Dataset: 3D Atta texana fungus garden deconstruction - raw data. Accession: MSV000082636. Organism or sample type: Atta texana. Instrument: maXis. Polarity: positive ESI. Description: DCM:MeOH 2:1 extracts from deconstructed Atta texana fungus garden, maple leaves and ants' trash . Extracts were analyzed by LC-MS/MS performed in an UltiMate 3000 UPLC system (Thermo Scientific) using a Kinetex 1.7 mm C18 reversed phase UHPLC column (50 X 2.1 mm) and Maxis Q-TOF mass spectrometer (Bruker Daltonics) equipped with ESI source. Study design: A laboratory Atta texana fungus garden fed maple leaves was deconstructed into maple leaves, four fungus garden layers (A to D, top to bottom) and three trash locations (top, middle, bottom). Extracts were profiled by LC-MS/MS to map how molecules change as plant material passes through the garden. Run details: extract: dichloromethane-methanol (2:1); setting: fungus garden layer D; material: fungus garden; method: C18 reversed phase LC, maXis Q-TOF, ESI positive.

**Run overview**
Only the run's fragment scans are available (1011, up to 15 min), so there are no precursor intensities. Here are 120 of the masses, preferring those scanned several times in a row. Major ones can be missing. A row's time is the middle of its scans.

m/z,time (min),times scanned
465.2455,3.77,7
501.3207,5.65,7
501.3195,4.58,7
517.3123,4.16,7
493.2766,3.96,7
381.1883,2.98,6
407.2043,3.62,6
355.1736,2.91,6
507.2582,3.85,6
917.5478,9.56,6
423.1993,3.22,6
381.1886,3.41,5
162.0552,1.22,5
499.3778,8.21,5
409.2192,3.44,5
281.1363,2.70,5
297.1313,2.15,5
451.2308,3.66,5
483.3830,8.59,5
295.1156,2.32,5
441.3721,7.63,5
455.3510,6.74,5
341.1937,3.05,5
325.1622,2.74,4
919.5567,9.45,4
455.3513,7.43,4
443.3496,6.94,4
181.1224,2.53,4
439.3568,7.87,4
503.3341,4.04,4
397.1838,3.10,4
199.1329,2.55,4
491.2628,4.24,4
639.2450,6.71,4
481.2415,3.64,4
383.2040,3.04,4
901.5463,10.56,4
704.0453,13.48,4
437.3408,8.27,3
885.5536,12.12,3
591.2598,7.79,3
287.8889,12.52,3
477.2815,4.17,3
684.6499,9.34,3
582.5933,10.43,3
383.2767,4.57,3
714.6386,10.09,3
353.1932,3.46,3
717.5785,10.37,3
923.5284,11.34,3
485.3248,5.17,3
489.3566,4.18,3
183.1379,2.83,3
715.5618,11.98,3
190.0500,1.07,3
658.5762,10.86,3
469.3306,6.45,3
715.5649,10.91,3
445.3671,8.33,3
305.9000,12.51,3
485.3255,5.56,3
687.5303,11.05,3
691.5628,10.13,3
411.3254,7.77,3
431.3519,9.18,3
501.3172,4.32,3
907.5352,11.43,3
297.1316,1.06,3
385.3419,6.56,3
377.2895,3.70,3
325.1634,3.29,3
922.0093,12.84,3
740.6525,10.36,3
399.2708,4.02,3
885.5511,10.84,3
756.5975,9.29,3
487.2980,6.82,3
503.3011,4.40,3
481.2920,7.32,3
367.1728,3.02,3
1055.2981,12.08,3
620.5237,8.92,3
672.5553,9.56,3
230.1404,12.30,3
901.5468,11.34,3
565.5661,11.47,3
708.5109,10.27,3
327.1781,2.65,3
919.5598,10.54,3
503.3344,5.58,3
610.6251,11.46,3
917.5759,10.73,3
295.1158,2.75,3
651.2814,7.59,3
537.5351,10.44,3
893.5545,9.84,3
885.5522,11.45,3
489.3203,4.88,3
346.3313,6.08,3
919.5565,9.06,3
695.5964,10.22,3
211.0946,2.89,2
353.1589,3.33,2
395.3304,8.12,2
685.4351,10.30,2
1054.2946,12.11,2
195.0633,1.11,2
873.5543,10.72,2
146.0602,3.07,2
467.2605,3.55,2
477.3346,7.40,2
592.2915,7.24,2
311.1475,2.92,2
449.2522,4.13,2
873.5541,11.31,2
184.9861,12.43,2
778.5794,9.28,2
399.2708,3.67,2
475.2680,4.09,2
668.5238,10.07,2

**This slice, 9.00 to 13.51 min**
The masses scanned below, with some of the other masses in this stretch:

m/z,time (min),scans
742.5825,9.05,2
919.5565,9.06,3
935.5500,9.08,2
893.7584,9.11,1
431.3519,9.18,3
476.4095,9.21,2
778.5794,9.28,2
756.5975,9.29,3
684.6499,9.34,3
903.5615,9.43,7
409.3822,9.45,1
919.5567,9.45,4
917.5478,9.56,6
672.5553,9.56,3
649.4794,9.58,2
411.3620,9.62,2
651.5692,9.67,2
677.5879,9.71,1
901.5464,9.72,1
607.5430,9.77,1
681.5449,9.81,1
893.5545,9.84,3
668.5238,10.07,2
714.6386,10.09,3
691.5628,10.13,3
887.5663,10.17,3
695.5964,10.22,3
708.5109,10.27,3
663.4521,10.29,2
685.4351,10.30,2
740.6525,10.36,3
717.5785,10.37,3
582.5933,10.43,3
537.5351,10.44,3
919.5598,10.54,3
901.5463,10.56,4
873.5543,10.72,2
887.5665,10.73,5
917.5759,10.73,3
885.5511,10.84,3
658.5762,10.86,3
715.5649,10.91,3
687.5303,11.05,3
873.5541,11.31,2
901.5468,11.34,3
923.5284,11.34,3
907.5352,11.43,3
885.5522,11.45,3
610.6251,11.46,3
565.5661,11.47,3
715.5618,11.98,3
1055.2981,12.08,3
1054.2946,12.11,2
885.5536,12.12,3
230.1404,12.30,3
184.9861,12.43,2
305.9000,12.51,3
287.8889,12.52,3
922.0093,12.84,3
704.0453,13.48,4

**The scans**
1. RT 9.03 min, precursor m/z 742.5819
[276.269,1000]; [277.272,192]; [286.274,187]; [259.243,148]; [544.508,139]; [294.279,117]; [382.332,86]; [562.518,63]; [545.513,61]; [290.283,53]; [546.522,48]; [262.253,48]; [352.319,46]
Lipid HexCer 36:2;O3 (C42H79NO9, [M+H]+); chains and positions are not fixed.
Annotated peaks:
- 262.253 C18H32N+
- 276.269 C19H34N+
- 286.274 C17H36NO2+
- 290.283 C20H36N+
- 294.279 C19H36NO+
- 352.319 C22H42NO2+
- 382.332 C23H44NO3+
- 544.508 C36H66NO2+
- 546.522 C36H68NO2+
- 562.518 C36H68NO3+

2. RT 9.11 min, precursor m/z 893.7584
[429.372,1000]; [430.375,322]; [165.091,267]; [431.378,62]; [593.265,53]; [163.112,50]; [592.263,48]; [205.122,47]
The ion is C58H101O6+.
Annotated peaks:
- 163.112 C11H15O+
- 165.091 C10H13O2+
- 205.122 C13H17O2+
- 429.372 C29H49O2+

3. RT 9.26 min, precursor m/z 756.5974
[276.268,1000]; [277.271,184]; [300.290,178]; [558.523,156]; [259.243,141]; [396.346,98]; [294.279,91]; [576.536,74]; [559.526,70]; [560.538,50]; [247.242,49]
Ion C43H82NO9+, likely [M+H]+ of C43H81NO9; structure open. Likely class: Sphingolipids.
Annotated peaks:
- 247.242 C18H31+
- 259.243 C19H31+
- 276.268 C19H34N+
- 294.279 C19H36NO+
- 300.290 C18H38NO2+
- 396.346 C24H46NO3+
- 558.523 C37H68NO2+
- 560.538 C37H70NO2+
- 576.536 C37H70NO3+

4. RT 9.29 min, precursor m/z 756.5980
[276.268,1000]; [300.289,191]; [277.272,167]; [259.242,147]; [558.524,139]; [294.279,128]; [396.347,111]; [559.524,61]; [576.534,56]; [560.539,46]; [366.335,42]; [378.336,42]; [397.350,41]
Ion C43H82NO9+, likely [M+H]+ of C43H81NO9; structure open. Likely class: Sphingolipids.
Annotated peaks:
- 259.242 C19H31+
- 276.268 C19H34N+
- 294.279 C19H36NO+
- 300.289 C18H38NO2+
- 366.335 C23H44NO2+
- 378.336 C24H44NO2+
- 396.347 C24H46NO3+
- 558.524 C37H68NO2+
- 560.539 C37H70NO2+
- 576.534 C37H70NO3+

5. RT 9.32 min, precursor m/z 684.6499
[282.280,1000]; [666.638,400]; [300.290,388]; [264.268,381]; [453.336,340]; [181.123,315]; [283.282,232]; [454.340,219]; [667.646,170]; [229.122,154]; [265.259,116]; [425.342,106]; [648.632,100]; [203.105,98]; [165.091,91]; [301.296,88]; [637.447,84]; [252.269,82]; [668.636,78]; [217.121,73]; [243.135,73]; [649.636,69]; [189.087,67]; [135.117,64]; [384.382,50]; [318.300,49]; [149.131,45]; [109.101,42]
The ion is C42H86NO5+. Likely class: Sphingolipids.
Annotated peaks:
- 109.101 C8H13+
- 135.117 C10H15+
- 165.091 C10H13O2+
- 181.123 C11H17O2+
- 252.269 C17H34N+
- 264.268 C18H34N+
- 282.280 C18H36NO+
- 300.290 C18H38NO2+
- 318.300 C18H40NO3+
- 384.382 C24H50NO2+
- 666.638 C42H84NO4+ (loss of H2O)

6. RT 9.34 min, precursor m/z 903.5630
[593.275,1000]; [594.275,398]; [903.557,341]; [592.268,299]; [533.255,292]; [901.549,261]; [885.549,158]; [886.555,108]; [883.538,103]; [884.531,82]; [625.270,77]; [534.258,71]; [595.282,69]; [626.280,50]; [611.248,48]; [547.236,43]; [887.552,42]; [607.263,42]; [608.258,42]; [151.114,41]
Ion C55H75N4O7+, likely [M+H]+ of C55H74N4O7; structure open. Likely class: Tetrapyrroles and derivatives.
Annotated peaks:
- 547.236 C33H31N4O4+
- 592.268 C37H38NO6+
- 593.275 C35H37N4O5+
- 595.282 C36H39N2O6+
- 611.248 C34H35N4O7+
- 885.549 C55H73N4O6+ (loss of H2O)
- 886.555 C55H74N4O6+•
- 903.557 precursor

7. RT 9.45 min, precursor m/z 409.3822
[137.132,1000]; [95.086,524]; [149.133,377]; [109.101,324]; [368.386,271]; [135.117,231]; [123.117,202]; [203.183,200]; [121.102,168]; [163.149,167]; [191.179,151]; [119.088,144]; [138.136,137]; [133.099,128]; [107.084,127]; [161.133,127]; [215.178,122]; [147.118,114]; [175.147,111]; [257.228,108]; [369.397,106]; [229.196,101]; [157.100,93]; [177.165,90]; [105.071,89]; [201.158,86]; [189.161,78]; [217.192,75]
The ion is C30H49+.
Annotated peaks:
- 95.086 C7H11+
- 107.084 C8H11+
- 109.101 C8H13+
- 123.117 C9H15+
- 135.117 C10H15+
- 137.132 C10H17+
- 147.118 C11H15+
- 149.133 C11H17+
- 157.100 C12H13+
- 161.133 C12H17+
- 191.179 C14H23+
- 215.178 C16H23+

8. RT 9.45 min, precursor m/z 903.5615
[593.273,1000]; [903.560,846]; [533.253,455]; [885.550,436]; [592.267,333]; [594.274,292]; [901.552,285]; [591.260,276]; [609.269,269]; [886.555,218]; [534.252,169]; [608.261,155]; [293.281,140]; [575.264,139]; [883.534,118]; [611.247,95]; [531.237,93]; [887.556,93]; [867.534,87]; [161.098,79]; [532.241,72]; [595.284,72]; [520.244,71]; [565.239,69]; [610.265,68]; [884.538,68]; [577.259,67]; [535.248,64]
Ion C55H75N4O7+, likely [M+H]+ of C55H74N4O7; structure open. Likely class: Tetrapyrroles and derivatives.
Annotated peaks:
- 520.244 C29H34N3O6+
- 532.241 C30H34N3O6+
- 534.252 C34H34N2O4+•
- 535.248 C35H35O5+
- 575.264 C35H35N4O4+
- 577.259 C37H37O6+
- 591.260 C35H35N4O5+
- 592.267 C37H38NO6+
- 593.273 C35H37N4O5+
- 608.261 C37H38NO7+
- 609.269 C35H37N4O6+
- 611.247 C34H35N4O7+
- 885.550 C55H73N4O6+ (loss of H2O)
- 903.560 precursor

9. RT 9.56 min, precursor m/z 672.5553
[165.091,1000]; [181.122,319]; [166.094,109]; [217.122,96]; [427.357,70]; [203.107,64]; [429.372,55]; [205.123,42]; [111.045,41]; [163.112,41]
Best ion formula, uncertain: C42H74NO5+. A better scan would help confirm this.
Annotated peaks:
- 111.045 C6H7O2+
- 163.112 C11H15O+
- 165.091 C10H13O2+
- 181.122 C11H17O2+
- 203.107 C13H15O2+
- 205.123 C13H17O2+
- 217.122 C14H17O2+
- 427.357 C29H47O2+
- 429.372 C29H49O2+

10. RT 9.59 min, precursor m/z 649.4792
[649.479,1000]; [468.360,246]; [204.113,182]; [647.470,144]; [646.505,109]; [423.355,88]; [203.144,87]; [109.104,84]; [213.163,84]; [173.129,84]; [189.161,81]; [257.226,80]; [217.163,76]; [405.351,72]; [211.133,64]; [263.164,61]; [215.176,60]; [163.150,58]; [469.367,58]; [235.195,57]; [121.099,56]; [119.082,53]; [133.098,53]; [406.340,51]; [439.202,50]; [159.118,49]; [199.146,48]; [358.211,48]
Best ion formula, uncertain: C40H66NaO5+. Another ion of the same compound would help confirm this.
Annotated peaks:
- 211.133 C12H19O3+
- 213.163 C16H21+
- 257.226 C19H29+
- 263.164 C16H23O3+
- 358.211 C20H31NaO4+•
- 405.351 C30H45+
- 468.360 C31H48O3+•
- 649.479 precursor

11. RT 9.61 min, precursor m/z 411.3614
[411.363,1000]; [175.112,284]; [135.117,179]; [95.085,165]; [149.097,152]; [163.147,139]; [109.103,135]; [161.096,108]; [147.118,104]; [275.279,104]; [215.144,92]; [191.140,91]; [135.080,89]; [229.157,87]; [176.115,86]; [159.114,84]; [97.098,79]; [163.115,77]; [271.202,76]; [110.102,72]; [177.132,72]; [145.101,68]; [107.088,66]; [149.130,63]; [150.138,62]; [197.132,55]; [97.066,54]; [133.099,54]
The ion is C29H47O+.

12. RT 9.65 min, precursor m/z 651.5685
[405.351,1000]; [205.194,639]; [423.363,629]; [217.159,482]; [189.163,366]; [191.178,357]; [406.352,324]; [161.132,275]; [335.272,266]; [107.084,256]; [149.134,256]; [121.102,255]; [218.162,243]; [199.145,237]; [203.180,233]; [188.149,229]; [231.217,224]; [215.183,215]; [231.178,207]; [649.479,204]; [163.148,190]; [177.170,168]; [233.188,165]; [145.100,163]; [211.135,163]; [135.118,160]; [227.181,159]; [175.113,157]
Best ion formula, uncertain: C44H75O3+.

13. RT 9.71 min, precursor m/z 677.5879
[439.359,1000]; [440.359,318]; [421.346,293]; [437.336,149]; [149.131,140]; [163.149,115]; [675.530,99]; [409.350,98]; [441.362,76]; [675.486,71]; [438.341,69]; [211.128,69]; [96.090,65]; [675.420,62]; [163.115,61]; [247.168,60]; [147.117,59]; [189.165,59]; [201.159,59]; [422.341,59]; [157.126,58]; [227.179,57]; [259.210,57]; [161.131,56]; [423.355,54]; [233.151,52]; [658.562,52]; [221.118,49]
Best ion formula, uncertain: C46H77O3+.
Annotated peaks:
- 147.117 C11H15+
- 163.149 C12H19+
- 221.118 C13H17O3+
- 227.179 C17H23+
- 247.168 C16H23O2+
- 421.346 C30H45O+
- 439.359 C30H47O2+

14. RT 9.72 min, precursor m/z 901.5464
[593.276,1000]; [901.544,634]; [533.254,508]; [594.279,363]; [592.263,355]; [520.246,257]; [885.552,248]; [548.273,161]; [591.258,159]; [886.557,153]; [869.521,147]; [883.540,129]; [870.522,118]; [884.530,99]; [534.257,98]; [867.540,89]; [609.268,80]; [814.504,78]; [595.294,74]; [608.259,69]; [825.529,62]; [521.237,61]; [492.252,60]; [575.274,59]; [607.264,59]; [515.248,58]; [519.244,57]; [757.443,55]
Best ion formula, uncertain: C55H73N4O7+. A better scan would help confirm this.
Annotated peaks:
- 492.252 C33H34NO3+
- 515.248 C26H35N4O7+
- 521.237 C28H33N4O6+
- 548.273 C31H38N3O6+
- 575.274 C33H39N2O7+
- 591.258 C35H35N4O5+
- 593.276 C35H37N4O5+
- 609.268 C35H37N4O6+
- 757.443 C50H61O6+
- 814.504 C53H68NO6+ (loss of C2H5N3O)
- 825.529 C53H69N4O4+ (loss of C2H4O3)
- 869.521 C54H69N4O6+ (loss of CH4O)
- 883.540 C55H71N4O6+ (loss of H2O)
- 901.544 precursor

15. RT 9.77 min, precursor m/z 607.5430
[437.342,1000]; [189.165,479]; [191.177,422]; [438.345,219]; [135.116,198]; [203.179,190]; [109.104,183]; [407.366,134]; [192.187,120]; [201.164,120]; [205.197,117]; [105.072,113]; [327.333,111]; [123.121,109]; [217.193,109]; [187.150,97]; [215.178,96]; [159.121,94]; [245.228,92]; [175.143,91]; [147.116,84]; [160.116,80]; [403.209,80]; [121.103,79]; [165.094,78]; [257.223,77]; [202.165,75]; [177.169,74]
Fragments with one fitting formula: 147.116 C11H15+, 135.116 C10H15+. No formula scored well. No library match.

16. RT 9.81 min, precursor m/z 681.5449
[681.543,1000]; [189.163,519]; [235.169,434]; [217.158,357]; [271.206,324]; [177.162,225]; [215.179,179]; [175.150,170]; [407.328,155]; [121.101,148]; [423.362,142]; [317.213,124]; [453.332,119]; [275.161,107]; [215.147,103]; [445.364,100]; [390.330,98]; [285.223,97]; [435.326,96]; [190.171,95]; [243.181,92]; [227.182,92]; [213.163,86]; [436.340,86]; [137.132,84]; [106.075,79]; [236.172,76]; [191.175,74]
Best ion formula, uncertain: C44H73O5+.

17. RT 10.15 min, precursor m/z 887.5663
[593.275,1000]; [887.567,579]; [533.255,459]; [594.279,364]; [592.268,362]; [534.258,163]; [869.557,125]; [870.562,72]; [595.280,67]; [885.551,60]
Ion C55H75N4O6+, likely [M+H]+ of C55H74N4O6; structure open. Likely class: Tetrapyrroles and derivatives.
Annotated peaks:
- 533.255 C33H33N4O3+
- 592.268 C37H38NO6+
- 593.275 C35H37N4O5+
- 869.557 C55H73N4O5+ (loss of H2O)
- 887.567 precursor

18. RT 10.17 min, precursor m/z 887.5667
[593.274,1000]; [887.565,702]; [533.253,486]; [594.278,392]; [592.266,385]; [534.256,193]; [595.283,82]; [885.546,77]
Ion C55H75N4O6+, likely [M+H]+ of C55H74N4O6; structure open. Likely class: Tetrapyrroles and derivatives.
Annotated peaks:
- 533.253 C33H33N4O3+
- 592.266 C37H38NO6+
- 593.274 C35H37N4O5+
- 887.565 precursor

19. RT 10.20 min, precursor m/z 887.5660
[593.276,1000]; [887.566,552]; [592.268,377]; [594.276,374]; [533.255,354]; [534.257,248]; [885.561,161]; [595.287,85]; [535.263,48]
Ion C55H75N4O6+, likely [M+H]+ of C55H74N4O6; structure open. Likely class: Tetrapyrroles and derivatives.
Annotated peaks:
- 533.255 C33H33N4O3+
- 534.257 C30H36N3O6+
- 592.268 C37H38NO6+
- 593.276 C35H37N4O5+

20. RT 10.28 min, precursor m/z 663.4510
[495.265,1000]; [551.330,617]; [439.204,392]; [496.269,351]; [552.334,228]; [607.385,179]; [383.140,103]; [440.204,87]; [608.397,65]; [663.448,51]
[M+H]+ of Tris(2,4-di-tert-butylphenyl)phosphate (C42H63O4P); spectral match. CC(C)(C)c1ccc(OP(=O)(Oc2ccc(C(C)(C)C)cc2C(C)(C)C)Oc2ccc(C(C)(C)C)cc2C(C)(C)C)c(C(C)(C)C)c1 No standard was run, so an isomer is possible. Compound class: Organic acids and derivatives > Organic phosphoric acids and derivatives.
Annotated peaks:
- 383.140 C22H24O4P+
- 439.204 C26H32O4P+
- 495.265 C30H40O4P+
- 551.330 C34H48O4P+
- 663.448 precursor

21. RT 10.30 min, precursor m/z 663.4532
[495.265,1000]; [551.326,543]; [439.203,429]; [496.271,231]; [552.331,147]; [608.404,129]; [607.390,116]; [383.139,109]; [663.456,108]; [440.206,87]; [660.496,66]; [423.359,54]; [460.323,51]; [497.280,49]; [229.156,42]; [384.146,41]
Level 3: C42H63O4P | [M+H]+ | Tris(2,4-di-tert-butylphenyl)phosphate or isomer | O(c1ccc(C(C)(C)C)cc1C(C)(C)C)P(=O)(Oc1ccc(C(C)(C)C)cc1C(C)(C)C)Oc1ccc(C(C)(C)C)cc1C(C)(C)C. (Organic acids and derivatives > Organic phosphoric acids and derivatives).
Annotated peaks:
- 383.139 C22H24O4P+
- 439.203 C26H32O4P+
- 495.265 C30H40O4P+
- 551.326 C34H48O4P+
- 607.390 C38H56O4P+ (loss of C4H8)
- 663.456 precursor

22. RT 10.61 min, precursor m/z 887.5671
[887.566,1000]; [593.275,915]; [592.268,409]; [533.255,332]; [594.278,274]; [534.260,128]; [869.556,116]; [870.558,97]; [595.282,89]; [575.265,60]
Ion C55H75N4O6+, likely [M+H]+ of C55H74N4O6; structure open. Likely class: Tetrapyrroles and derivatives.
Annotated peaks:
- 533.255 C33H33N4O3+
- 575.265 C35H35N4O4+
- 592.268 C37H38NO6+
- 593.275 C35H37N4O5+
- 869.556 C55H73N4O5+ (loss of H2O)

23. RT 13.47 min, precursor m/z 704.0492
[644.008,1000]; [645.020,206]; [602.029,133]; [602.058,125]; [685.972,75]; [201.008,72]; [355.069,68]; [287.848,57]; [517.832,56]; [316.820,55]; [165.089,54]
Best formula C18H20F3N3O23 as [M+H]+; not identified further.
Annotated peaks:
- 165.089 C8H12F3+
- 644.008 C16H15F3N2O22+•
- 645.020 C15H17F2N3O23+•

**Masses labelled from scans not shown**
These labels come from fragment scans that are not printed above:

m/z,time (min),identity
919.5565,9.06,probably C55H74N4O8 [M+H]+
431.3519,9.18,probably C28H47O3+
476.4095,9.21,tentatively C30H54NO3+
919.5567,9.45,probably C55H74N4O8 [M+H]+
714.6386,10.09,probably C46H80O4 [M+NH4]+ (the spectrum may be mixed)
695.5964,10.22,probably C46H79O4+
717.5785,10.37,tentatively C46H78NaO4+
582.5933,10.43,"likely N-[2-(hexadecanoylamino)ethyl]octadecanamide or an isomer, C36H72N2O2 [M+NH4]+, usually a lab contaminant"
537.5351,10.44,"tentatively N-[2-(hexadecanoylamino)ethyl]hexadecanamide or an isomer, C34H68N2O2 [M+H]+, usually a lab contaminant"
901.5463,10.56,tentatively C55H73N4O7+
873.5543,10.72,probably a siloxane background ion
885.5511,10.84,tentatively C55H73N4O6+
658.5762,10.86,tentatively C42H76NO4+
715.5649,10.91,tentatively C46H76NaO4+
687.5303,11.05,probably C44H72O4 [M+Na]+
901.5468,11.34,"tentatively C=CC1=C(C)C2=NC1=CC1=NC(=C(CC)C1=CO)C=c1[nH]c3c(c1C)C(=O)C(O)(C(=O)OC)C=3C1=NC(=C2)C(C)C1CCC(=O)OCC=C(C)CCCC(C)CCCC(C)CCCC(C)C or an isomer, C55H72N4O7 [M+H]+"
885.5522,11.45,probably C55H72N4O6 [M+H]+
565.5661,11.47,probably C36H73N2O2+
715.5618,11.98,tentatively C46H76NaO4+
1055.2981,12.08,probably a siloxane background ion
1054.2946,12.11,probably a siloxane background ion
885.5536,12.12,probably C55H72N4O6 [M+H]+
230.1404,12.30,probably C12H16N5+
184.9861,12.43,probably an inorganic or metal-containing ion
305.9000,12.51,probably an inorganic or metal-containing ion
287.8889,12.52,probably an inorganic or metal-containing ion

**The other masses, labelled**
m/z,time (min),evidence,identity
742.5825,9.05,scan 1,"HexCer 36:2;O3, C42H79NO9 [M+H]+"
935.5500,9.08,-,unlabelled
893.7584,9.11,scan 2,C58H101O6+
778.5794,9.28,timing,probably [M+Na]+ of the molecule that gives 756.5975 (C43H81NO9)
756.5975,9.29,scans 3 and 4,probably C43H81NO9 [M+H]+
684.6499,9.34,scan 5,C42H86NO5+
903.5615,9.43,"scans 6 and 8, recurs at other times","probably C55H74N4O7 [M+H]+ (perhaps background, or a peak's tail)"
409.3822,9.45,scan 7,C30H49+
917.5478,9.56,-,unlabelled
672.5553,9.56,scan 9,tentatively C42H74NO5+
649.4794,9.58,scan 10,tentatively C40H66NaO5+
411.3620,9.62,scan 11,probably C29H47O+
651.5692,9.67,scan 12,tentatively C44H75O3+
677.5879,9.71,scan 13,tentatively C46H77O3+
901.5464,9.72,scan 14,tentatively C55H73N4O7+
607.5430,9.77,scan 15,unlabelled
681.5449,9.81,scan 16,tentatively C44H73O5+
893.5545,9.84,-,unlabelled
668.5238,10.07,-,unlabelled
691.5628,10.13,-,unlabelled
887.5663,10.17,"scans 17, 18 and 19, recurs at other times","probably C55H74N4O6 [M+H]+ (perhaps background, or a peak's tail)"
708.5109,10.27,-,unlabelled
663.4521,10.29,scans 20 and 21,"putatively Tris(2,4-di-tert-butylphenyl)phosphate, C42H63O4P [M+H]+, usually a lab contaminant"
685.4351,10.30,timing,"probably [M+Na]+ of the molecule that gives 663.4521 (putatively Tris(2,4-di-tert-butylphenyl)phosphate), usually a lab contaminant"
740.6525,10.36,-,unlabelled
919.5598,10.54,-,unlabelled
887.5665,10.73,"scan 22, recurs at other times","probably C55H74N4O6 [M+H]+ (perhaps background, or a peak's tail)"
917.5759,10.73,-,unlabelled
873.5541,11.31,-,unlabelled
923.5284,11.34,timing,probably [M+Na]+ of the molecule that gives 901.5468 (C55H72N4O7)
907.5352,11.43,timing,probably [M+Na]+ of the molecule that gives 885.5522 (C55H72N4O6)
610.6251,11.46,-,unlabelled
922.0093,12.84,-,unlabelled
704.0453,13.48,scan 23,probably C18H20F3N3O23 [M+H]+

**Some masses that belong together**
- At 9.29 min, 2 masses probably come from one molecule, C43H81NO9: 756.5975 [M+H]+ and 778.5794 [M+Na]+.
- At 10.29 min, 2 masses probably come from one molecule, putatively Tris(2,4-di-tert-butylphenyl)phosphate (C42H63O4P), usually a lab contaminant: 663.4521 [M+H]+ and 685.4351 [M+Na]+.
- At 11.34 min, 2 masses probably come from one molecule, tentatively C=CC1=C(C)C2=NC1=CC1=NC(=C(CC)C1=CO)C=c1[nH]c3c(c1C)C(=O)C(O)(C(=O)OC)C=3C1=NC(=C2)C(C)C1CCC(=O)OCC=C(C)CCCC(C)CCCC(C)CCCC(C)C or an isomer (C55H72N4O7): 901.5468 [M+H]+ and 923.5284 [M+Na]+.
- At 11.45 min, 2 masses probably come from one molecule, C55H72N4O6: 885.5522 [M+H]+ and 907.5352 [M+Na]+.